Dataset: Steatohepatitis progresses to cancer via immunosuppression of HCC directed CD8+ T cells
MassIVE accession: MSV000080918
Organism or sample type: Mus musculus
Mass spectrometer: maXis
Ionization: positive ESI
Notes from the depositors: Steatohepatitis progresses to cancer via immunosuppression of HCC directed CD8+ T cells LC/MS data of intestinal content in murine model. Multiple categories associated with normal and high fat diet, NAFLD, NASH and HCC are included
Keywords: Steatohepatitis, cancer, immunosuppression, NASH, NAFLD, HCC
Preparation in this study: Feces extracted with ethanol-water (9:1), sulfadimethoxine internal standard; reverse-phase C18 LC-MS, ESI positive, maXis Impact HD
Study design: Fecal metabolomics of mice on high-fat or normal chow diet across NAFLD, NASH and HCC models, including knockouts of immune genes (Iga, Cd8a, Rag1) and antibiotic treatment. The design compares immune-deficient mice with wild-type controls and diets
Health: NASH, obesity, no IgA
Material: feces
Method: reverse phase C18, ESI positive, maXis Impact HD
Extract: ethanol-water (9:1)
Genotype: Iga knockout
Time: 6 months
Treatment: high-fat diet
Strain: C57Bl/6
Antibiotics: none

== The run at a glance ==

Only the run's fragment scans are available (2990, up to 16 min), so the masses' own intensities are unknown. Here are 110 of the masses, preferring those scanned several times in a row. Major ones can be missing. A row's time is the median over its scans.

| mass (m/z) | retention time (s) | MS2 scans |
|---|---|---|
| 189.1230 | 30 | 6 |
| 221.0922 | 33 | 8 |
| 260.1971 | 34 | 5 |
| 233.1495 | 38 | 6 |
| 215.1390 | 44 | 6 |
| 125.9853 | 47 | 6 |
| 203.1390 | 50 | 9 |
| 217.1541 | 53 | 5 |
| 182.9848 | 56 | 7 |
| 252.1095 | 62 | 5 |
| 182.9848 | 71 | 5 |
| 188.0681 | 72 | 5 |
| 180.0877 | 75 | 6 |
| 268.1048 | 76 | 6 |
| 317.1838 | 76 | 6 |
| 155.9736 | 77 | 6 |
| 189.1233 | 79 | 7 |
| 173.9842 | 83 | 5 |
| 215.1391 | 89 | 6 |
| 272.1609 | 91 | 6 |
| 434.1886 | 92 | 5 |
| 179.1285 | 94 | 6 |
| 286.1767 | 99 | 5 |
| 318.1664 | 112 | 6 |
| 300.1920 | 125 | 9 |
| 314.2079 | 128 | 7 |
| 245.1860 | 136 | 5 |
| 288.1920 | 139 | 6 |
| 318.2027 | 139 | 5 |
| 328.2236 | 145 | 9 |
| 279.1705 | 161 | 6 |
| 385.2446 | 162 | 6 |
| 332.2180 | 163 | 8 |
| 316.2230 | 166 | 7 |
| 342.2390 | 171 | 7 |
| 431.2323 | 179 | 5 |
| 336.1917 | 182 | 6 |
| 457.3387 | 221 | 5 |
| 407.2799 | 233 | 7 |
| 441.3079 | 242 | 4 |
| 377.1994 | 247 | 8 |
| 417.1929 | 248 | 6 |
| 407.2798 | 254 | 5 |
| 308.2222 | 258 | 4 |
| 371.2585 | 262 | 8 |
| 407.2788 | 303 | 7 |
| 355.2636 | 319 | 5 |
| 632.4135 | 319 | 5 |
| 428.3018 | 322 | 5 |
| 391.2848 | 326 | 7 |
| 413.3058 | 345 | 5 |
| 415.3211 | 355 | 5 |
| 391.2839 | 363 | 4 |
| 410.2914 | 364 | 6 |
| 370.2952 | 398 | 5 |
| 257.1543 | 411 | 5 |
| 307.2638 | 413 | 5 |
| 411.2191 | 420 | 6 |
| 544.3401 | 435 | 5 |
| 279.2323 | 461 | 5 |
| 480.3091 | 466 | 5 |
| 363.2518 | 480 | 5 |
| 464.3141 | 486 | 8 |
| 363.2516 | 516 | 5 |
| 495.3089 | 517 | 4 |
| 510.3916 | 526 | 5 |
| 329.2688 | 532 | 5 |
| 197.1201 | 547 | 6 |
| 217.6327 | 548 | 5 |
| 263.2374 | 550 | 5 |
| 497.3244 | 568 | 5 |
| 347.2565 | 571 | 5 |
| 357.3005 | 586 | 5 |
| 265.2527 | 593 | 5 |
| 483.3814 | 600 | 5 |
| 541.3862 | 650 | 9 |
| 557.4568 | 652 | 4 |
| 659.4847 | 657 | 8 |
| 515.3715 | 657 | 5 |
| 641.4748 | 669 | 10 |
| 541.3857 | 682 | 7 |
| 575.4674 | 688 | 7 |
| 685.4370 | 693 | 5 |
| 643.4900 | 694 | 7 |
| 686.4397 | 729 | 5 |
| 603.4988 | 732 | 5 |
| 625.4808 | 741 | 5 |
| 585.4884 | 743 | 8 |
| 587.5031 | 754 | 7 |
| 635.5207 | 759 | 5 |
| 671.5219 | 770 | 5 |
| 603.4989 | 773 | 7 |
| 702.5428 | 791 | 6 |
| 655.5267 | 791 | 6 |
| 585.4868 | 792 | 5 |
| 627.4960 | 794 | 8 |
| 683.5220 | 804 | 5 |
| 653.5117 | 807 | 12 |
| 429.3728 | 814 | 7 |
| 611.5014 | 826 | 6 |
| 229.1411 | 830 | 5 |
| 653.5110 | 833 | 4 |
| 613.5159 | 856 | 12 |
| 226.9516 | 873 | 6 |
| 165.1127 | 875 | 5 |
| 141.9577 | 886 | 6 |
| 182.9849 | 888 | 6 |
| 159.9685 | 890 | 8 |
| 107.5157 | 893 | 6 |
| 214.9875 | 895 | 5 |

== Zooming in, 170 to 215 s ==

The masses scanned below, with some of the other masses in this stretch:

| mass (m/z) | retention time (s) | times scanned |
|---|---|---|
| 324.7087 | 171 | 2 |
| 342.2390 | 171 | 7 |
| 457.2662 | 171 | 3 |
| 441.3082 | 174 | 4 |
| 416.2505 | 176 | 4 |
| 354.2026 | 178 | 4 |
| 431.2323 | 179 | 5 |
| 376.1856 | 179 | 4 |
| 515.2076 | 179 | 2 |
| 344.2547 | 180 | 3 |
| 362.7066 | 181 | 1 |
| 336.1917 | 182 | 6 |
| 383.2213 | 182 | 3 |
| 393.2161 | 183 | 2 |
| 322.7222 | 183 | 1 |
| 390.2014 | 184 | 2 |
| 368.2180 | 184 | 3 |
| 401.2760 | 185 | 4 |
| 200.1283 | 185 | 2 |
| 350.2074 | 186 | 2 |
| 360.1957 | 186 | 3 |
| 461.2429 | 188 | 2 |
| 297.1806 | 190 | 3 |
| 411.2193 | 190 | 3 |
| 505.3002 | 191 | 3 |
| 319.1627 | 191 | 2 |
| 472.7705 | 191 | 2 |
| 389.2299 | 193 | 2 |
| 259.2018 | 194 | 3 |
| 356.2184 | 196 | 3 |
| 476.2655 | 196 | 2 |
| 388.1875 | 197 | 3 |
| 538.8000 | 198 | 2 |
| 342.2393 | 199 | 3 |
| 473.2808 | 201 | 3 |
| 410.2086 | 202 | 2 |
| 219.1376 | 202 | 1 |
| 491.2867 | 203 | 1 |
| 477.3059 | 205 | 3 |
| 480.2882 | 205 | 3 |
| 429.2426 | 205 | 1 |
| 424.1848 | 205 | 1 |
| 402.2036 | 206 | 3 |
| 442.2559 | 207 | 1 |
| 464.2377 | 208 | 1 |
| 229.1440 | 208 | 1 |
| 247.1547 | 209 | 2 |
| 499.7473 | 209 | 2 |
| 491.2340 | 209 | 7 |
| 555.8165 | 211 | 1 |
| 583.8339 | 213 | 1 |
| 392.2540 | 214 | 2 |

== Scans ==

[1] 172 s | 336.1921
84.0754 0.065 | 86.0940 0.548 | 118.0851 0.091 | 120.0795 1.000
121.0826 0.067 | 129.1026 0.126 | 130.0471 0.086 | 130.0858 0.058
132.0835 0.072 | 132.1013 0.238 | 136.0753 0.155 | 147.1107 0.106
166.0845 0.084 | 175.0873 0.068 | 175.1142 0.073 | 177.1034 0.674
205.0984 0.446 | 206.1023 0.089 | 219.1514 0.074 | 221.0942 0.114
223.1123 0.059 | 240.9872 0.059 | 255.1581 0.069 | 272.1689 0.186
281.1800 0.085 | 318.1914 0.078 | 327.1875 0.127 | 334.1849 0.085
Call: The ion is C17H26N3O4+. A better scan would help confirm this.

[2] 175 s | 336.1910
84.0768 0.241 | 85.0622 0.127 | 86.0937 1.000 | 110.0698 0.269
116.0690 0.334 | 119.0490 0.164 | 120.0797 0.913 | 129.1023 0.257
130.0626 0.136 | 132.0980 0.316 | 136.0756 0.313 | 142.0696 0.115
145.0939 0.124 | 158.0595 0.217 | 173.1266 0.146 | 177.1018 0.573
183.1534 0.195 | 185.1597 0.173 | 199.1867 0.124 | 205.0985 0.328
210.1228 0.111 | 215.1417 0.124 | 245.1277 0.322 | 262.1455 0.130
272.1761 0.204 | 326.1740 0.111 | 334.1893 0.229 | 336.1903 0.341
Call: The ion is C17H26N3O4+. A better scan would help confirm this.

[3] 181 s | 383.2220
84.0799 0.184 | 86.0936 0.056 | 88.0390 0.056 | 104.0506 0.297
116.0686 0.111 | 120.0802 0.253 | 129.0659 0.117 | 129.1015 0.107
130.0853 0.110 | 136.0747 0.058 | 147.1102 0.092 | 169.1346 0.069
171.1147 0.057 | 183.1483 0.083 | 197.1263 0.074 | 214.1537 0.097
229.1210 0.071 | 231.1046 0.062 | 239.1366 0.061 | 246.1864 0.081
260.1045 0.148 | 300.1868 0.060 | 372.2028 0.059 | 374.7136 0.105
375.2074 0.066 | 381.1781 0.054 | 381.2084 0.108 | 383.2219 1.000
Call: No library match. Formula: undetermined. Low-mass fragments fit 129.0659 C5H9N2O2+, 120.0802 C8H10N+, 88.0390 C3H6NO2+, 84.0799 C5H10N+.

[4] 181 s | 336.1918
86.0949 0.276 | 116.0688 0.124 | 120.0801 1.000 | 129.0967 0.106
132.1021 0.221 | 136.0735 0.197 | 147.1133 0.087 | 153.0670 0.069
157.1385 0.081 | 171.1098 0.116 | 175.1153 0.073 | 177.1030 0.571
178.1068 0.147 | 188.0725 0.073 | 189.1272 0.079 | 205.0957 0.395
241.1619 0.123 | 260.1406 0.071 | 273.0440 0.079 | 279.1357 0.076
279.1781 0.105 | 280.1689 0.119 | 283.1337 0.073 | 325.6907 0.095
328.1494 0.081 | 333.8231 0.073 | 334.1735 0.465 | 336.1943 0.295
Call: Likely formula C17H25N3O4 ([M+H]+, ion C17H26N3O4+).

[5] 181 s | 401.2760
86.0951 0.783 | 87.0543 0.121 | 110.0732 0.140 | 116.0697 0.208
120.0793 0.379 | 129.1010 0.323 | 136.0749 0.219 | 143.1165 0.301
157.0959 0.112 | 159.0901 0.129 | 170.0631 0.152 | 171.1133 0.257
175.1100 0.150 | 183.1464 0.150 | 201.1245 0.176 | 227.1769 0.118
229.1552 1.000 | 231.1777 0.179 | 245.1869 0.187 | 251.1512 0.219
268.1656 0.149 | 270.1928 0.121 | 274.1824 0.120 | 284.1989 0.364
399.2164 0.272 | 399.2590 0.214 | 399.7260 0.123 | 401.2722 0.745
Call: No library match. Formula: undetermined. Low-mass fragments fit 116.0697 C5H10NO2+, 87.0543 C3H7N2O+.

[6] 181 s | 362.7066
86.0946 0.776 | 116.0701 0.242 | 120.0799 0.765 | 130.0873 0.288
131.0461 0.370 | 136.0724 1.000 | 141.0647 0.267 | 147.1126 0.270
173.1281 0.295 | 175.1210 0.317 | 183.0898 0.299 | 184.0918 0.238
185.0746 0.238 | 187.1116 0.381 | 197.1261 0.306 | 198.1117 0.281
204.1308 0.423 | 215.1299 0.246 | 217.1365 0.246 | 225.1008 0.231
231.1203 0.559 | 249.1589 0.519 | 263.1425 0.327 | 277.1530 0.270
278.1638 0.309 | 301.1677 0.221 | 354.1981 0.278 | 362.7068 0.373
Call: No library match. Formula: undetermined. Low-mass fragments fit 147.1126 C6H15N2O2+, 141.0647 C6H9N2O2+, 120.0799 C8H10N+, 116.0701 C5H10NO2+.

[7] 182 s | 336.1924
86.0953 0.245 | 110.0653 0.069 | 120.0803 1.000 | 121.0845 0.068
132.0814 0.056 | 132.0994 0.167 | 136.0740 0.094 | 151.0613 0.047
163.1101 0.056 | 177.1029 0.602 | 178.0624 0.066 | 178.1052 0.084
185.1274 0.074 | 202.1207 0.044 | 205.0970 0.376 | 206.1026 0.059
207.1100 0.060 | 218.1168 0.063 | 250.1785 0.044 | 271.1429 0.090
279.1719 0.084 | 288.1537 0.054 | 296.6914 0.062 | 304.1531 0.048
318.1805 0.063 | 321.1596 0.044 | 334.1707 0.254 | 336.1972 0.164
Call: Likely formula C17H25N3O4 ([M+H]+, ion C17H26N3O4+). A better scan would help confirm this. (p = 0.85).
Candidates for C17H25N3O4 [M+H]+, with the chance of each:
- 33% Gly-Leu-Phe, CC(C)CC(NC(=O)CN)C(=O)NC(Cc1ccccc1)C(=O)O
- 8% Gly-Ile-Phe, CCC(C)C(NC(=O)CN)C(=O)NC(Cc1ccccc1)C(=O)O
- 7% Leu-Gly-Phe, CC(C)CC(N)C(=O)NCC(=O)NC(Cc1ccccc1)C(=O)O
- 5% Ala-Val-Phe, CC(N)C(=O)NC(C(=O)NC(Cc1ccccc1)C(=O)O)C(C)C
- 4% Val-Ala-Phe, CC(NC(=O)C(N)C(C)C)C(=O)NC(Cc1ccccc1)C(=O)O
- 43% something else

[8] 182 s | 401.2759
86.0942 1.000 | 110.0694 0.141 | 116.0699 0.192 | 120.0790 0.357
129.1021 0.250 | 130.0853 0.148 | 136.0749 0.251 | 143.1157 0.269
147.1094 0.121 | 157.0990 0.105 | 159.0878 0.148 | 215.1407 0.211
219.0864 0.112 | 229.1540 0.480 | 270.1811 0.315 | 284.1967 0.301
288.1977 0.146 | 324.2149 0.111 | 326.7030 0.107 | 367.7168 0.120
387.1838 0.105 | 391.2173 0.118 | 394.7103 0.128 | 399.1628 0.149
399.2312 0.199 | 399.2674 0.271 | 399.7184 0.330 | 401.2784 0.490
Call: The ion is C19H37N4O5+. A better scan would help confirm this.

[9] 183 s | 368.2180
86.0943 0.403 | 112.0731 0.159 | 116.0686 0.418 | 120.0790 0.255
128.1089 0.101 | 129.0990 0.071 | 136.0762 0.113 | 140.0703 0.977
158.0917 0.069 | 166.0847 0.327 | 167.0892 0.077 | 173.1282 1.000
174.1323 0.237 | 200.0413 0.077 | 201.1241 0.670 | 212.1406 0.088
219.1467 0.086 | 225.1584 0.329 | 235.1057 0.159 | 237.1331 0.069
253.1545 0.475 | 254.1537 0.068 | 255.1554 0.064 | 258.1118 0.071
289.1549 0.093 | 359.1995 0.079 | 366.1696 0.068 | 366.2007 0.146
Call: Best ion formula, uncertain: C18H30N3O5+. A better scan would help confirm this. (p = 0.80)

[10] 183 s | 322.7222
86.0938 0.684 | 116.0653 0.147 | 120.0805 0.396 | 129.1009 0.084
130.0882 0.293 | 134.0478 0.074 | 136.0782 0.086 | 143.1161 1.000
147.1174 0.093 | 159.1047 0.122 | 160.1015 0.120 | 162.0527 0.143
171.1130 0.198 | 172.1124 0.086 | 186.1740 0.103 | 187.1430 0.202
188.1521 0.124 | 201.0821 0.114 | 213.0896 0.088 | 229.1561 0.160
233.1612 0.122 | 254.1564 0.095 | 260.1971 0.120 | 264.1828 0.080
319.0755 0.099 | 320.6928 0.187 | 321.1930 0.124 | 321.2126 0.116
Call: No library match. Formula: undetermined. Low-mass fragments fit 120.0805 C8H10N+.

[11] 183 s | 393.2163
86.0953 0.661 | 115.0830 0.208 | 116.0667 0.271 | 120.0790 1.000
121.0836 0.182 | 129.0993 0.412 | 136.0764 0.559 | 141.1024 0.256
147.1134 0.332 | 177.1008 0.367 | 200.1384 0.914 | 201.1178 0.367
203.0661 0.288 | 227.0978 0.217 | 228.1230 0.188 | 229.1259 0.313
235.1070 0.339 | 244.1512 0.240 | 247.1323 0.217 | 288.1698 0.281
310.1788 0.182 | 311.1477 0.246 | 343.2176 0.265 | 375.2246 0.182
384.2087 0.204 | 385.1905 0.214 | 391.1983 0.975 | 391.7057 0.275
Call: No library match. Formula: undetermined. Low-mass fragments fit 141.1024 C7H13N2O+.

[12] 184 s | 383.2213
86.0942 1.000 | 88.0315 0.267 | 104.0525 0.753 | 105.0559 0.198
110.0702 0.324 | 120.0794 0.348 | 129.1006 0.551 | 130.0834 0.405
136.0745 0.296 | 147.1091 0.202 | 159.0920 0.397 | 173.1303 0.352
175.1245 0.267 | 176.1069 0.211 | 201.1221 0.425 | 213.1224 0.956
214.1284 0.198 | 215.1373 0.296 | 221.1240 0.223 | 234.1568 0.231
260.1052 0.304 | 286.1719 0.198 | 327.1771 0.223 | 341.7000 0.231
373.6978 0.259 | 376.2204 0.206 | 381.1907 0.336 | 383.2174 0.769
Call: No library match. Formula: undetermined. Low-mass fragments fit 110.0702 C5H8N3+.

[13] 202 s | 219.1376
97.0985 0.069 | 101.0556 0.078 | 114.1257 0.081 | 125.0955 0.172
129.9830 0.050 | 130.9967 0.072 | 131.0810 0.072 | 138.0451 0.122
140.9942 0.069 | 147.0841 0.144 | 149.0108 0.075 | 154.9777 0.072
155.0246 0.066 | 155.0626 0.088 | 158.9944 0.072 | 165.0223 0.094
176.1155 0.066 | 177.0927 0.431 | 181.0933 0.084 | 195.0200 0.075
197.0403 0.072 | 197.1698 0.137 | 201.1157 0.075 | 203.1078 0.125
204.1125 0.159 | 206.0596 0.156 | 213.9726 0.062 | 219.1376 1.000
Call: The ion is C14H19O2+. A better scan would help confirm this.

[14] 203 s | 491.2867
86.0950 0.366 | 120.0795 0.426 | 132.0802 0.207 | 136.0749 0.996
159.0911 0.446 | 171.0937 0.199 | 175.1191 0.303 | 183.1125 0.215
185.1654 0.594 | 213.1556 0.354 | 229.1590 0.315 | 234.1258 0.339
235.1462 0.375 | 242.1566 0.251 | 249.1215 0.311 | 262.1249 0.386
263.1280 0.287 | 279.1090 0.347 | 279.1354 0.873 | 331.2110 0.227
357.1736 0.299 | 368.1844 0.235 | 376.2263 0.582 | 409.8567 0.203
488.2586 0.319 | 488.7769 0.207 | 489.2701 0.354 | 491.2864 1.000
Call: Best ion formula, uncertain: C25H39N4O6+.

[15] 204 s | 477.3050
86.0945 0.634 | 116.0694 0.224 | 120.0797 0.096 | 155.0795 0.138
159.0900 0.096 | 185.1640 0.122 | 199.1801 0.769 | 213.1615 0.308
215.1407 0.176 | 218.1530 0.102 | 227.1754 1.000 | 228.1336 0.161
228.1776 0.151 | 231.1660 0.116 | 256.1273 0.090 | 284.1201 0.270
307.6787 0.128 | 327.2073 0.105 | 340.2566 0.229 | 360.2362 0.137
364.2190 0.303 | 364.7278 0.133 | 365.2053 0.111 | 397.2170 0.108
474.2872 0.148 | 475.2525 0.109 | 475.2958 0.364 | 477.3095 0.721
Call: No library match. Formula: undetermined. Low-mass fragments fit 120.0797 C8H10N+.

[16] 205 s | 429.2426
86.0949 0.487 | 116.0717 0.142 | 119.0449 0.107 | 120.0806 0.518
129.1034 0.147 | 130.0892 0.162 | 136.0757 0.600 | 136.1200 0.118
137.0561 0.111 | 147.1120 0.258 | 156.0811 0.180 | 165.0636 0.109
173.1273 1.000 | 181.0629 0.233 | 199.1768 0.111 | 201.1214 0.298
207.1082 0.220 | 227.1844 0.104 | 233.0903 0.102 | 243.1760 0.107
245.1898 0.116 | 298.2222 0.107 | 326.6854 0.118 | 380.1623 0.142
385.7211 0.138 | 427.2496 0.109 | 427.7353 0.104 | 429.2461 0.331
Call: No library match. Formula: undetermined. Low-mass fragments fit 156.0811 C11H10N+, 147.1120 C6H15N2O2+, 136.0757 C8H10NO+, 120.0806 C8H10N+.

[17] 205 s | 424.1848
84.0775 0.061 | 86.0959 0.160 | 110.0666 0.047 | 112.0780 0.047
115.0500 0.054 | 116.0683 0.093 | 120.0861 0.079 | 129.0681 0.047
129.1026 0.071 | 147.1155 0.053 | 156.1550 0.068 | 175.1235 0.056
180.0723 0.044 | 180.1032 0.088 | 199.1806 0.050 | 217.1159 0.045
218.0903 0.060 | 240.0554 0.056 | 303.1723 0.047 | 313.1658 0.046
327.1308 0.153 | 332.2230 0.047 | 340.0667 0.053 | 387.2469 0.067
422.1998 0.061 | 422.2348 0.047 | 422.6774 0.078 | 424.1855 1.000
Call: Best ion formula, uncertain: C21H27N3NaO5+. This ion alone may not settle the call.

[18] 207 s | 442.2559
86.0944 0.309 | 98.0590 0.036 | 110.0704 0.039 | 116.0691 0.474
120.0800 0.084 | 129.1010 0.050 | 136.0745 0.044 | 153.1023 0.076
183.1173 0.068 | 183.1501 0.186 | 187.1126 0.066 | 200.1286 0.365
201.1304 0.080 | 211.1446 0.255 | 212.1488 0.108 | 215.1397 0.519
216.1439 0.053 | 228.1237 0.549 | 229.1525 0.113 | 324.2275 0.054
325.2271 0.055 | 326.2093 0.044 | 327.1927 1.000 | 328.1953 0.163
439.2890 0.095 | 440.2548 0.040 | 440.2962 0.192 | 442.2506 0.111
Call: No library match. Formula: undetermined. Low-mass fragments fit 153.1023 C8H13N2O+, 120.0800 C8H10N+.

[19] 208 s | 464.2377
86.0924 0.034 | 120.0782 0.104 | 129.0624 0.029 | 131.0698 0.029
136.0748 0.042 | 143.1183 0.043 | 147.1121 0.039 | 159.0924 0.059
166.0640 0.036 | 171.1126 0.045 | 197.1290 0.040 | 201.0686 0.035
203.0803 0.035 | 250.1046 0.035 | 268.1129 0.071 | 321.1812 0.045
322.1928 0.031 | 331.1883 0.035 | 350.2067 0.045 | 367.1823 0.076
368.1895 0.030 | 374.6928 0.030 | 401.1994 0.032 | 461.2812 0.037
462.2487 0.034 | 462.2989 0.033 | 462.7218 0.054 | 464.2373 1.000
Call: Likely formula C21H35N3O7 ([M+Na]+, ion C21H35N3NaO7+). (p = 0.82) Likely class: Carboxylic acids and derivatives. This ion alone may not settle the call.

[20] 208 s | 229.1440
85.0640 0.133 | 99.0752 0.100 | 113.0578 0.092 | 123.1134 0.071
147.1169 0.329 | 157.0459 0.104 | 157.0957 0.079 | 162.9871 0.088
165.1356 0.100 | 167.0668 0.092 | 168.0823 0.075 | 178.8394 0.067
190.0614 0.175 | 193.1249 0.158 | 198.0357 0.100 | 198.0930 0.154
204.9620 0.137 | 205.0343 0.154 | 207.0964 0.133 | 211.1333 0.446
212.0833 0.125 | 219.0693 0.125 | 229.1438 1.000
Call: Best ion formula, uncertain: C12H21O4+.

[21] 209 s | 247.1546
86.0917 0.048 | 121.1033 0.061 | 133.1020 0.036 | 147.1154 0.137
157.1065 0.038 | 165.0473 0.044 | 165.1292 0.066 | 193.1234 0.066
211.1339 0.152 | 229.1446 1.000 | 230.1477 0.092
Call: Best ion formula, uncertain: C12H23O5+. A better scan would help confirm this.

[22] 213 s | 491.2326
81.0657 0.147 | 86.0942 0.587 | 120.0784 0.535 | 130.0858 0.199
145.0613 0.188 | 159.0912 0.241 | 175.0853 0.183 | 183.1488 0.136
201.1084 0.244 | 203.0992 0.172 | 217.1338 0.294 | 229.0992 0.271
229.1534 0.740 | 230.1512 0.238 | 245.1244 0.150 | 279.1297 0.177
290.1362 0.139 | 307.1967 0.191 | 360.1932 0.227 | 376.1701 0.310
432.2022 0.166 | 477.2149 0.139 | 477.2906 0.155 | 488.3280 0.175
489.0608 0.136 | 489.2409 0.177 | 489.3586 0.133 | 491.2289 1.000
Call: Best ion formula, uncertain: C24H35N4O5S+. (p = 0.60)

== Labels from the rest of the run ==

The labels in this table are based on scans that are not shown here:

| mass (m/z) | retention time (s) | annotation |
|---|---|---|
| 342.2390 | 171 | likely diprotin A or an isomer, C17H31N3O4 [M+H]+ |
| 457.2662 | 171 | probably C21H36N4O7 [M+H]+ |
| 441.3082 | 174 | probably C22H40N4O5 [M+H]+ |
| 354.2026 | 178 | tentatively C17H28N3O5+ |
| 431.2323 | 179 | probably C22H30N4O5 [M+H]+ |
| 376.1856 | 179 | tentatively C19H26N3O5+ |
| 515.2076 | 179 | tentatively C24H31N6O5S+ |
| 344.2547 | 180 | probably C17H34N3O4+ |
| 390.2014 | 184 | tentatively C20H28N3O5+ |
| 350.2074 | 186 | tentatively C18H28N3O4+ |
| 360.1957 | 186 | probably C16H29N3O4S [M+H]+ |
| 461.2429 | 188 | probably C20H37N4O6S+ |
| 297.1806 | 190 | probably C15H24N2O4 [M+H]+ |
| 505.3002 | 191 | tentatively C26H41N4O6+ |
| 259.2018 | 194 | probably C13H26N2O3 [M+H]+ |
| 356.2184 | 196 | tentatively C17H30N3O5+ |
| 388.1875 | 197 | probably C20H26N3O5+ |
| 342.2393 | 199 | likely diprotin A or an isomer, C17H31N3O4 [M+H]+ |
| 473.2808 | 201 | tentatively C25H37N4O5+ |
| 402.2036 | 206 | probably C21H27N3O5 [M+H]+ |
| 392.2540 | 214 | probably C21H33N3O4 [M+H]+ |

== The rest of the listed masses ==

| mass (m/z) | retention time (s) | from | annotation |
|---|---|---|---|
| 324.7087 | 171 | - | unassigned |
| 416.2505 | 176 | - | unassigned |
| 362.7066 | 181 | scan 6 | unassigned |
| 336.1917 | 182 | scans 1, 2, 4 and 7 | probably C17H25N3O4 [M+H]+ |
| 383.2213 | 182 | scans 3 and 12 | unassigned |
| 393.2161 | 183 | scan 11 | unassigned |
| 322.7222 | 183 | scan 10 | unassigned |
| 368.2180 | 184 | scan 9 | tentatively C18H30N3O5+ |
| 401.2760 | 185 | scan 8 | probably C19H37N4O5+ |
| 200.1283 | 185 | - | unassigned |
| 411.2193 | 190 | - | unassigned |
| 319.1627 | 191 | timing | probably [M+Na]+ of the molecule that gives 297.1806 (C15H24N2O4) |
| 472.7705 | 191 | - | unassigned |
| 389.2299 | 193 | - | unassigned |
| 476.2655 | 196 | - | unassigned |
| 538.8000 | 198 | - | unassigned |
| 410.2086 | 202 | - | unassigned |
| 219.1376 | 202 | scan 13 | probably C14H19O2+ |
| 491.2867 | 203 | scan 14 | tentatively C25H39N4O6+ |
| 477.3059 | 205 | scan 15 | unassigned |
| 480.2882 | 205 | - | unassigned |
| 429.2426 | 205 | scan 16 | unassigned |
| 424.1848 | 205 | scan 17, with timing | probably [M+Na]+ of the molecule that gives 402.2036 (C21H27N3O5) |
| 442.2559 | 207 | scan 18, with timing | probably [M+H]+ of the molecule that gives 464.2377 (C21H35N3O7) |
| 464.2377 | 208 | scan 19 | probably C21H35N3O7 [M+Na]+ |
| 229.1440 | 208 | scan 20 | tentatively C12H21O4+ |
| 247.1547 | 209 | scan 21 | tentatively C12H23O5+ |
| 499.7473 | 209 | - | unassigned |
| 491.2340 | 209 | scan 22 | tentatively C24H35N4O5S+ |
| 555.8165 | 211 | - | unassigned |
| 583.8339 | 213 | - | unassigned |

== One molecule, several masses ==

- At 190 s, 2 masses probably come from one molecule, C15H24N2O4: 297.1806 [M+H]+ and 319.1627 [M+Na]+.
- At 206 s, 2 masses probably come from one molecule, C21H27N3O5: 402.2036 [M+H]+ and 424.1848 [M+Na]+.
- At 208 s, 2 masses probably come from one molecule, C21H35N3O7: 464.2377 [M+Na]+ and 442.2559 [M+H]+.